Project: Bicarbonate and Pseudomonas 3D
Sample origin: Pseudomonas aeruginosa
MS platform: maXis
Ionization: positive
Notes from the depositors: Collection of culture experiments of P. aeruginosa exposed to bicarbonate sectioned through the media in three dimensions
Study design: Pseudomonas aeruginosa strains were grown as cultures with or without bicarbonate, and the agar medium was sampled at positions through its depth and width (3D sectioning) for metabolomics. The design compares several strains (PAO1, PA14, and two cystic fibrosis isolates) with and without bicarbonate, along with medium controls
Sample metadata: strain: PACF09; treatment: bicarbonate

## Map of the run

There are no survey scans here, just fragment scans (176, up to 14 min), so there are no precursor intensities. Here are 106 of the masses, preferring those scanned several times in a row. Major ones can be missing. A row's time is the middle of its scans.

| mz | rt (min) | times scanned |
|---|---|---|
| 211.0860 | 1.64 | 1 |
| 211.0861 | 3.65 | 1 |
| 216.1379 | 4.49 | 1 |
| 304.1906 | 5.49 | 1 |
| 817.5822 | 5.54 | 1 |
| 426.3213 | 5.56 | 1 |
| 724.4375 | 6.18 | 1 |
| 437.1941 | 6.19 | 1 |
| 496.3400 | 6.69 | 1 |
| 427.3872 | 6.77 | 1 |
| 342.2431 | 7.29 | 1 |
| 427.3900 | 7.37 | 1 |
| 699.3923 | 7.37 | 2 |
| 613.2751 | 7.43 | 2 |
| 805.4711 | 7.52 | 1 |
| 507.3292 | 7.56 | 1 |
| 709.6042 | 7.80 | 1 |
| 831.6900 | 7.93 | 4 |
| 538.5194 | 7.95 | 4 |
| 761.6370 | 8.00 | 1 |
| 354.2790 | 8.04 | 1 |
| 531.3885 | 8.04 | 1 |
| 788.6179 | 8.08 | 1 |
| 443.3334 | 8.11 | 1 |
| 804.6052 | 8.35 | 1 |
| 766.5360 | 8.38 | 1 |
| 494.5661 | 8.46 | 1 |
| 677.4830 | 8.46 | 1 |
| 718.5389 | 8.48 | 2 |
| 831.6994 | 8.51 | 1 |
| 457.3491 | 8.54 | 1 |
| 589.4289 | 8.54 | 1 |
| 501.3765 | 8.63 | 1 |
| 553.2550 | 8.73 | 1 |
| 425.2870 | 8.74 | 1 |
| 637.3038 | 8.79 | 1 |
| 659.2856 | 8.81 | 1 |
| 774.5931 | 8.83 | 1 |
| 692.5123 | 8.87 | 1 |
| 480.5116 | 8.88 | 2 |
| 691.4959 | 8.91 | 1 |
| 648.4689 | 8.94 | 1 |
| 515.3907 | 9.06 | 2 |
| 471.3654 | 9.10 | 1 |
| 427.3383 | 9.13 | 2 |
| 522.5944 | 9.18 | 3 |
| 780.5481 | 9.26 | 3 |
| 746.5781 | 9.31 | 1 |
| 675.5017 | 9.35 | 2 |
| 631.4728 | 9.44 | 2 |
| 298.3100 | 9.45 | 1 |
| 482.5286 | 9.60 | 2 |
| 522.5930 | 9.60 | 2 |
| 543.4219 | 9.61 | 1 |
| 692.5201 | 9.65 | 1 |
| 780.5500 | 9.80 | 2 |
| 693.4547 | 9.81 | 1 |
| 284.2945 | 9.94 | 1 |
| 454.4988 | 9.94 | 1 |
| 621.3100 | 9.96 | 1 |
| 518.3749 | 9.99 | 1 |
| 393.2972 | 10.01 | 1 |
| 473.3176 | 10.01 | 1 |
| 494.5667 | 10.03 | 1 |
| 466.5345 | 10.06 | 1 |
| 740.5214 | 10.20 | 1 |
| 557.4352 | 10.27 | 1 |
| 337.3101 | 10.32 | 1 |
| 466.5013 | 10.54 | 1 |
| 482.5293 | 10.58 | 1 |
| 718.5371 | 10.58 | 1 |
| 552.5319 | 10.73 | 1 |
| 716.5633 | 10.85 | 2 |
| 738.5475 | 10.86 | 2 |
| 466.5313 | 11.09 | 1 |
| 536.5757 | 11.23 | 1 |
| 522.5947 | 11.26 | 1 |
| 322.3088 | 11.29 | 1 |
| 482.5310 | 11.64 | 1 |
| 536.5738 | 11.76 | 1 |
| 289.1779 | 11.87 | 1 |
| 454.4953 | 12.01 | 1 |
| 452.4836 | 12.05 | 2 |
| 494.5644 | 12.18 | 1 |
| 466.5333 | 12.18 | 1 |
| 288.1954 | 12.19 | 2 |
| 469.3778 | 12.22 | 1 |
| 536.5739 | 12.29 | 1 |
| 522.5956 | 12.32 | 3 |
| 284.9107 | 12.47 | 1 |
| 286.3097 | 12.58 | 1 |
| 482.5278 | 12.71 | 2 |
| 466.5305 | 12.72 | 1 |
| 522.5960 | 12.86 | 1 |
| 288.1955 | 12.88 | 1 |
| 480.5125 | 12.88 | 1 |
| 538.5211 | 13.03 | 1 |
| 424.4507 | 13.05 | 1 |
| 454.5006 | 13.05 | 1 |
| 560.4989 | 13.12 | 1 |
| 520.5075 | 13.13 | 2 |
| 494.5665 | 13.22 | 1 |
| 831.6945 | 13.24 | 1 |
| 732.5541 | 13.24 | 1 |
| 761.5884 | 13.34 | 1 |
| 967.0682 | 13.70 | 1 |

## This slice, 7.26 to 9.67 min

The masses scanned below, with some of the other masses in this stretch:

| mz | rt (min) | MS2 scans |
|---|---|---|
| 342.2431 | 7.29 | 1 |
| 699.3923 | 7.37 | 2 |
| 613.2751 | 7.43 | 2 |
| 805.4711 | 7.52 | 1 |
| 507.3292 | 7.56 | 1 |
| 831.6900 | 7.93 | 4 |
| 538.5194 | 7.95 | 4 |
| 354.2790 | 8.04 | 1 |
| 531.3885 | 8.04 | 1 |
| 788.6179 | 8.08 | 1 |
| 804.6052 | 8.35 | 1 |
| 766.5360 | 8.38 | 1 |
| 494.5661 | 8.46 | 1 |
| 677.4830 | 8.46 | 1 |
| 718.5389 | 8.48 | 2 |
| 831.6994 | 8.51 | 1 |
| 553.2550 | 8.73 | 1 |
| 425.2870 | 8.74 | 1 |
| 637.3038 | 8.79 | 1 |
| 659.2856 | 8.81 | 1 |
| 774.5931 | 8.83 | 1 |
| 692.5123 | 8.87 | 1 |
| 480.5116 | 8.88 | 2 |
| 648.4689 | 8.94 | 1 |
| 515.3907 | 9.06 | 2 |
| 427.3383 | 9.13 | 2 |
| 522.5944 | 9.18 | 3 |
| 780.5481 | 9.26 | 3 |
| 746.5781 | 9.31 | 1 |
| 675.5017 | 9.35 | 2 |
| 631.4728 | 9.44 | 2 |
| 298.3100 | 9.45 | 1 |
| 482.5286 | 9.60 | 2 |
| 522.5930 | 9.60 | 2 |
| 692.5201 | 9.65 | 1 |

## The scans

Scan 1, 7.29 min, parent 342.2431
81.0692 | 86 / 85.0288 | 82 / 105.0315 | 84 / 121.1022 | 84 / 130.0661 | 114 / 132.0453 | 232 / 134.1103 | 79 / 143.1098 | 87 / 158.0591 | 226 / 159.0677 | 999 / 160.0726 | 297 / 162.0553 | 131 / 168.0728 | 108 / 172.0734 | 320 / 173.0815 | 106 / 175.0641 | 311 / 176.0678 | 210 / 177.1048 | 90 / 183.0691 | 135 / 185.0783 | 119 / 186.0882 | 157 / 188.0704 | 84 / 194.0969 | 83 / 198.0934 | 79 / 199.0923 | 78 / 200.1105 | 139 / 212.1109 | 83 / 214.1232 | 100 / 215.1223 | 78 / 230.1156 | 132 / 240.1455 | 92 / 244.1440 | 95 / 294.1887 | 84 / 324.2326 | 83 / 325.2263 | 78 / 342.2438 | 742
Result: Assigned product ions: 158.0591 C10H8NO+, 132.0453 C8H6NO+. Ion formula C22H32NO2+; adduct and structure open.

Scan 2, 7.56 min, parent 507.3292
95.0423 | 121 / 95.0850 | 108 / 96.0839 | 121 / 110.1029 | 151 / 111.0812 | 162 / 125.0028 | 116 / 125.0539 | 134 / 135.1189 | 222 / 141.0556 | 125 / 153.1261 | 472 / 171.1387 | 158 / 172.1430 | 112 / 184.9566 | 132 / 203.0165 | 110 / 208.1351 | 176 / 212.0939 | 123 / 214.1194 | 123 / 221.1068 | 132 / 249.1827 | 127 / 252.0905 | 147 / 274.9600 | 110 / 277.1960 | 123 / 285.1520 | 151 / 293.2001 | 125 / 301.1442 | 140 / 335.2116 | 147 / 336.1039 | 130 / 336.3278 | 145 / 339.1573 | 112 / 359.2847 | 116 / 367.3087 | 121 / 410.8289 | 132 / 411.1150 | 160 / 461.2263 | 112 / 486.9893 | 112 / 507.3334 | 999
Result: Small ions: 172.1430 C8H18N3O+, 171.1387 C10H19O2+, 111.0812 C7H11O+, 95.0850 C7H11+.

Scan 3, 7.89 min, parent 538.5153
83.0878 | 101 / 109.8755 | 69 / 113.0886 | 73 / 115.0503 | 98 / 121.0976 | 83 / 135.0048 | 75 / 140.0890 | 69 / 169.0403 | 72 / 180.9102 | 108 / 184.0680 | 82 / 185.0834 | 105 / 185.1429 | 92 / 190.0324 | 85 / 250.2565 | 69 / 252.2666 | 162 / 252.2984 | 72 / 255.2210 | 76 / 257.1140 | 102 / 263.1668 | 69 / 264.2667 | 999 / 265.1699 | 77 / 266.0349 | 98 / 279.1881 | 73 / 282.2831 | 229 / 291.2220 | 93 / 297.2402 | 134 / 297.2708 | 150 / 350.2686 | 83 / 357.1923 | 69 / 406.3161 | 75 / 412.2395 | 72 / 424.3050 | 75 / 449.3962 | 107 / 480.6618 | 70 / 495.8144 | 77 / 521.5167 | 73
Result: Ion C34H68NO3+, likely [M+H]+ of C34H67NO3; structure open. This scan alone may not settle the call. Estimated probability 0.80.

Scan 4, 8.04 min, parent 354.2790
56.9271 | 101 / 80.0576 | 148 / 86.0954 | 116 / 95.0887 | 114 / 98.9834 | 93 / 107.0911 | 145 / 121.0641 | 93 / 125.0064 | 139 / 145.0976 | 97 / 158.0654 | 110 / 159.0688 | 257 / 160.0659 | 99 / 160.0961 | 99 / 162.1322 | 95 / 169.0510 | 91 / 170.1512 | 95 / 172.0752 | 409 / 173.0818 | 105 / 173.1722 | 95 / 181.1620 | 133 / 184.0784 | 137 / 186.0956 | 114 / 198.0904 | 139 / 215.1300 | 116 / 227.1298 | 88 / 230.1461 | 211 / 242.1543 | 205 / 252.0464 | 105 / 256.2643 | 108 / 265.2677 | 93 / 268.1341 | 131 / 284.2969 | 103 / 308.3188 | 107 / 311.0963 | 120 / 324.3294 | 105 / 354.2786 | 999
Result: Fragment formulas: 242.1543 C16H20NO+, 198.0904 C13H12NO+, 172.0752 C11H10NO+, 86.0954 C5H12N+. Best ion formula, uncertain: C24H36NO+.

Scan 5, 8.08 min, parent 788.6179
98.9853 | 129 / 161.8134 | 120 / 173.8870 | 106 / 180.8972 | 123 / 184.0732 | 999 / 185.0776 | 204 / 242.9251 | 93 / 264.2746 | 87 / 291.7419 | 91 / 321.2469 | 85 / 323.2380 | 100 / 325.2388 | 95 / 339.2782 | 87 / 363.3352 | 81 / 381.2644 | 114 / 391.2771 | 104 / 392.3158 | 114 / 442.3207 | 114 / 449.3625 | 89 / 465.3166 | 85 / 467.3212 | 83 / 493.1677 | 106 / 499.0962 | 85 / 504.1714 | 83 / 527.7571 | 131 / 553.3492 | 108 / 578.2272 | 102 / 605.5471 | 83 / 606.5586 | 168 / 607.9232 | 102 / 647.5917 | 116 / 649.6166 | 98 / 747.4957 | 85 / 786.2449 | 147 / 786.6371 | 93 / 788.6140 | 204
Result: Peaks explained: 649.6166 C42H81O4+, 392.3158 C24H42NO3+, 381.2644 C22H37O5+, 325.2388 C19H33O4+, 323.2380 C23H31O+, 184.0732 C5H15NO4P+. Best ion formula, uncertain: C44H87NO8P+. Estimated probability 0.74. Likely class: Glycerophospholipids.

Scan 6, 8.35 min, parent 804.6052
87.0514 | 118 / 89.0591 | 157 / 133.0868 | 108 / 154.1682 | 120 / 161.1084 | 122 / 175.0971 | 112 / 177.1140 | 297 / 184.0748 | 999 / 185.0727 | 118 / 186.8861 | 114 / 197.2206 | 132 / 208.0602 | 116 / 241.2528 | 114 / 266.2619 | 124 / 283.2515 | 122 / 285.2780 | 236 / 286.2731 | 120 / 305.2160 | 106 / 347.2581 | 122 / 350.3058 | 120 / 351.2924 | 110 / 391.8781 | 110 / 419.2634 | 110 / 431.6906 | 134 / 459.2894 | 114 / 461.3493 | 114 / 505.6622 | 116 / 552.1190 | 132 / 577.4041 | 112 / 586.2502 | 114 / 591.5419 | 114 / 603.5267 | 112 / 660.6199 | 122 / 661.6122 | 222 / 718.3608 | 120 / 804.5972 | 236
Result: A weak lead: PC 36:1;O, C44H86NO9P, [M+H]+. This scan alone may not settle the call. Estimated probability 0.66.

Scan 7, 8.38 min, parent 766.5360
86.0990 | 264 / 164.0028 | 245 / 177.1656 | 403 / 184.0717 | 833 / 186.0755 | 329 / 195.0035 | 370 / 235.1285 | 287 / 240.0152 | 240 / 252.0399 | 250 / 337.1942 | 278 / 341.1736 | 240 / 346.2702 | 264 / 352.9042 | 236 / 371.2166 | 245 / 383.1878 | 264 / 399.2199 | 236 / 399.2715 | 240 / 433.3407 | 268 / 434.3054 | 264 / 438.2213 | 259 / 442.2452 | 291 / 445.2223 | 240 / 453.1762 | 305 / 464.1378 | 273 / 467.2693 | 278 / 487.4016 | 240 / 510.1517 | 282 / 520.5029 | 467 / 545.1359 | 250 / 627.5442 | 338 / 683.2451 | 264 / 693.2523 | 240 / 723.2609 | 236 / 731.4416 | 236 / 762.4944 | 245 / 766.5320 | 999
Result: Assigned ions: 195.0035 C5H8O6P+, 184.0717 C5H15NO4P+. Best ion formula, uncertain: C43H77NO8P+. Estimated probability 0.57.

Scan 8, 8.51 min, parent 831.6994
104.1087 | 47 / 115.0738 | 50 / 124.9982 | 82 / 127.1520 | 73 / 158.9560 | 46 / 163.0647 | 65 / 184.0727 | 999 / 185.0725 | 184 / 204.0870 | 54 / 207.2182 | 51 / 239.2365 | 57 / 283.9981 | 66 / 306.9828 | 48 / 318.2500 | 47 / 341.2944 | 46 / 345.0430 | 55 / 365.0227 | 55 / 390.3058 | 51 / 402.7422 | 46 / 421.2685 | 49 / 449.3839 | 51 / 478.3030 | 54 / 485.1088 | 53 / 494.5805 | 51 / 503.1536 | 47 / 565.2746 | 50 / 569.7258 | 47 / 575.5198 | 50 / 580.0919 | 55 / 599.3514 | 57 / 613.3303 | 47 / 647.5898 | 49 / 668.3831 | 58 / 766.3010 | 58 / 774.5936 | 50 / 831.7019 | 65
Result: Best ion formula, uncertain: C47H96N2O7P+.

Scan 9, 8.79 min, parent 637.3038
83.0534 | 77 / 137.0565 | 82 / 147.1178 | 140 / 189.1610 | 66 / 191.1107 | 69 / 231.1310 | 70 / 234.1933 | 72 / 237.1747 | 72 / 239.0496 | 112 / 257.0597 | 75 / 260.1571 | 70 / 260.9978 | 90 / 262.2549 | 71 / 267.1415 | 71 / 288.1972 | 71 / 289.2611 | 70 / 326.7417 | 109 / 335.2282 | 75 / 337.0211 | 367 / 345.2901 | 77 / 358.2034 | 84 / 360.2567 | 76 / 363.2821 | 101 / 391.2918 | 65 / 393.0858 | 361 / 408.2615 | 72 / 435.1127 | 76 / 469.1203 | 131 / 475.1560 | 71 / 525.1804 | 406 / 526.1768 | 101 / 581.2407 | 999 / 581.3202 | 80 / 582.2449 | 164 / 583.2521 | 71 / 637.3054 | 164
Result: Assigned product ions: 581.2407 C19H38N6NaO13+, 147.1178 C11H15+. Best ion formula, uncertain: C23H46N6NaO13+. Estimated probability 0.69.
Chance of each structure for C23H46N6O13 [M+Na]+: Neomycin, NCC1OC(OC2C(CO)OC(OC3C(O)C(N)CC(N)C3OC3OC(CN)C(O)C(O)C3N)C2O)C(N)C(O)C1O: 0.19; not listed: 0.81

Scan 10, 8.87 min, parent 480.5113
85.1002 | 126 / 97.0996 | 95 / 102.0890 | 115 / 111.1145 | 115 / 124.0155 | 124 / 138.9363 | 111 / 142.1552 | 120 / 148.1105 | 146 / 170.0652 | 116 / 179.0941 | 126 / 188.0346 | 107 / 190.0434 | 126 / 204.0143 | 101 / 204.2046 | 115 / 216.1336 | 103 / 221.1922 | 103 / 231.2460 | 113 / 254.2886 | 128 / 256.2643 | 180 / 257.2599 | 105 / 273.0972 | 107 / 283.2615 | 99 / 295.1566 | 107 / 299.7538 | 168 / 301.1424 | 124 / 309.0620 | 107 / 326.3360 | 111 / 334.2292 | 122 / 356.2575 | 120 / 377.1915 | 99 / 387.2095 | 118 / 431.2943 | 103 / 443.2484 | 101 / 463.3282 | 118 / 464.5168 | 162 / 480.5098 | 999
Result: Best ion formula, uncertain: C32H66NO+. This scan alone may not settle the call. Much of the strong signal is not assigned to this ion.

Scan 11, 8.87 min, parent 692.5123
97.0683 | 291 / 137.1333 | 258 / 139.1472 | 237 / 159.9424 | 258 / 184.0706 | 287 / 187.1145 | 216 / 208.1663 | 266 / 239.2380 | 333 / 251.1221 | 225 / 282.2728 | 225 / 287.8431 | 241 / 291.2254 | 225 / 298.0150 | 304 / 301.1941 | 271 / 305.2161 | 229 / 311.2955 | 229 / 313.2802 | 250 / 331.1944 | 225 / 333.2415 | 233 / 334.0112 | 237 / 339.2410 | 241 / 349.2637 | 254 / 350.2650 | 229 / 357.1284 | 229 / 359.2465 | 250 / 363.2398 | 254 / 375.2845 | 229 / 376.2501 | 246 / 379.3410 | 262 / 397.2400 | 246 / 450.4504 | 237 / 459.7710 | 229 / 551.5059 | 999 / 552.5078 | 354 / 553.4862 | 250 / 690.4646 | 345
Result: Small ions: 139.1472 C10H19+, 137.1333 C10H17+.

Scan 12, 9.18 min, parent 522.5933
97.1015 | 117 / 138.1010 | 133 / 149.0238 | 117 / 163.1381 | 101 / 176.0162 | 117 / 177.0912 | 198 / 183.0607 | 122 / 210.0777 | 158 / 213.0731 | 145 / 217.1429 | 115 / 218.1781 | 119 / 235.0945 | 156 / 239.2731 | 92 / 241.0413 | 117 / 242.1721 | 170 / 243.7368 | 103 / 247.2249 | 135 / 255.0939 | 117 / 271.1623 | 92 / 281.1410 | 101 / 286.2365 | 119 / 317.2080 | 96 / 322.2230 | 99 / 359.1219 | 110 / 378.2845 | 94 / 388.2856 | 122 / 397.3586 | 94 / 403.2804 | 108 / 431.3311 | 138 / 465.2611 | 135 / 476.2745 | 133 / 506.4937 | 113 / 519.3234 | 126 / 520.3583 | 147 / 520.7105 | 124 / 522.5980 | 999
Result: Best ion formula, uncertain: C36H76N+. This scan alone may not settle the call. Much of the strong signal is not assigned to this ion.

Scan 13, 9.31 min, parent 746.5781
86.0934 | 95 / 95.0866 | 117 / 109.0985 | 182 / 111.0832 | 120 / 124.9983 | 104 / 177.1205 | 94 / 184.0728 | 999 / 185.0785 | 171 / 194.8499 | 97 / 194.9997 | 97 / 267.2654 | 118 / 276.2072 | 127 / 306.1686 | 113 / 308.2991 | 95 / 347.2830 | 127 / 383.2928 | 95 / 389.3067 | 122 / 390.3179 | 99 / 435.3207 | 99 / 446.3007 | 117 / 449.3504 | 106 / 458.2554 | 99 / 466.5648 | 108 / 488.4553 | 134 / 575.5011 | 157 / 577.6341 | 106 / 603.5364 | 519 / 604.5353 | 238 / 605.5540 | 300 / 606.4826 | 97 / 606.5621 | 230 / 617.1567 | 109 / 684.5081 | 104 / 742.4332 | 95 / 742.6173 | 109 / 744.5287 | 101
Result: Mass differences fit C2H8NO4P to 605.5540. Small ions: 95.0866 C7H11+.

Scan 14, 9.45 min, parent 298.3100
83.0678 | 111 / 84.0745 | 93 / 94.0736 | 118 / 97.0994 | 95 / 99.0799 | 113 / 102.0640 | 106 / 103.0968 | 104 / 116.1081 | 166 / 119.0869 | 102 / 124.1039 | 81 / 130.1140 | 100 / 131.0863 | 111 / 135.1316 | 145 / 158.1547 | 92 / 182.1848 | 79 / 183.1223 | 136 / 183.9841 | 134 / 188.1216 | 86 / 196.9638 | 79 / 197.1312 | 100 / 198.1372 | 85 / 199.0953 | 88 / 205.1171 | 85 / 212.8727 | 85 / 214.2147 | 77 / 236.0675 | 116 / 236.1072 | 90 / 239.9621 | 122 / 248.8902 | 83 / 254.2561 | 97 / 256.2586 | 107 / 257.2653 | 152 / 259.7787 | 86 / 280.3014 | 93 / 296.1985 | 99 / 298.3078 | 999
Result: Peaks explained: 116.1081 C6H14NO+, 99.0799 C6H11O+. Ion formula C19H40NO+; adduct and structure open.

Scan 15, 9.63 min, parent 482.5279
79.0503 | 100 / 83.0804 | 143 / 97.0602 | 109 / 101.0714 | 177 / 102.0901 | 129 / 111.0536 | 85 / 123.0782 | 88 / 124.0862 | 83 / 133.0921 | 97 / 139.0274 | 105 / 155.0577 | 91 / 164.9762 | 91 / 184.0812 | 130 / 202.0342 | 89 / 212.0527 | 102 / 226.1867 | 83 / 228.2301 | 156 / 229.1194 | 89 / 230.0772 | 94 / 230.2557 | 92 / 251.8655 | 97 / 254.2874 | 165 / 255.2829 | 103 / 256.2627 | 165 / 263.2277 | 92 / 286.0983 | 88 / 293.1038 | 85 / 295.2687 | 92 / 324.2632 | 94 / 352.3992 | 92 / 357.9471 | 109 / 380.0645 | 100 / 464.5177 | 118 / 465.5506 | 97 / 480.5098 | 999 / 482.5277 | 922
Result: Tentative formulas, best first: C32H68NO+, score 0.71. The first would be C32H67NO as [M+H]+. Under C32H68NO+: fragments: 464.5177 C32H66N+, 256.2627 C16H34NO+, 228.2301 C14H30NO+, 102.0901 C5H12NO+. Mass differences fit H2O to 464.5177.

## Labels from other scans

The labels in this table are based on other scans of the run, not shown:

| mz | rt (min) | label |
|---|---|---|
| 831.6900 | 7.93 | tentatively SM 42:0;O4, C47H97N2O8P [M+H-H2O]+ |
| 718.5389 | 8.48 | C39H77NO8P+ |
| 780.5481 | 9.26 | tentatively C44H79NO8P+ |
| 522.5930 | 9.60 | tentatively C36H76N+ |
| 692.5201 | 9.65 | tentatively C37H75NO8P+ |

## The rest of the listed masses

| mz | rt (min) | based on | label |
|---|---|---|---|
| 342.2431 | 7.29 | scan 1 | probably C22H32NO2+ |
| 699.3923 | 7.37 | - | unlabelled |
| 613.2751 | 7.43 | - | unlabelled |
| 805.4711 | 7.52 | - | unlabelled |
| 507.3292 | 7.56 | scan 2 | unlabelled |
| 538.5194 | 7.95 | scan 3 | probably C34H67NO3 [M+H]+ |
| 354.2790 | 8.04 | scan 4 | tentatively C24H36NO+ |
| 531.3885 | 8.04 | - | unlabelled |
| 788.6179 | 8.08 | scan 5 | tentatively C44H87NO8P+ |
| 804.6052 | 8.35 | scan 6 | tentatively PC 36:1;O, C44H86NO9P [M+H]+ |
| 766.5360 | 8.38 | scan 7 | tentatively C43H77NO8P+ |
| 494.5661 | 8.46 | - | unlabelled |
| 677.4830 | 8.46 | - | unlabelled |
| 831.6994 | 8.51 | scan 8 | tentatively C47H96N2O7P+ |
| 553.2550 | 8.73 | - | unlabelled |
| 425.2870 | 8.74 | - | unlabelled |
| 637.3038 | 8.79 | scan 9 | tentatively C23H46N6NaO13+ |
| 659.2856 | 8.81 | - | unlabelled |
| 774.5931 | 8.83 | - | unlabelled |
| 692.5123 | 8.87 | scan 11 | unlabelled |
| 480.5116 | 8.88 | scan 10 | tentatively C32H66NO+ (the spectrum may be mixed) |
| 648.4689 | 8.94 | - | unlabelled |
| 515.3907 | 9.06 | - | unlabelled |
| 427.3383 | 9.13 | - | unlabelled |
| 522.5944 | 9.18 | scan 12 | tentatively C36H76N+ (the spectrum may be mixed) |
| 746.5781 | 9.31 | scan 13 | unlabelled |
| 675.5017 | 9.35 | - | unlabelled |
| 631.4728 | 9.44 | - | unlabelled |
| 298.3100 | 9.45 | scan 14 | probably C19H40NO+ |
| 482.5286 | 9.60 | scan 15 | unlabelled |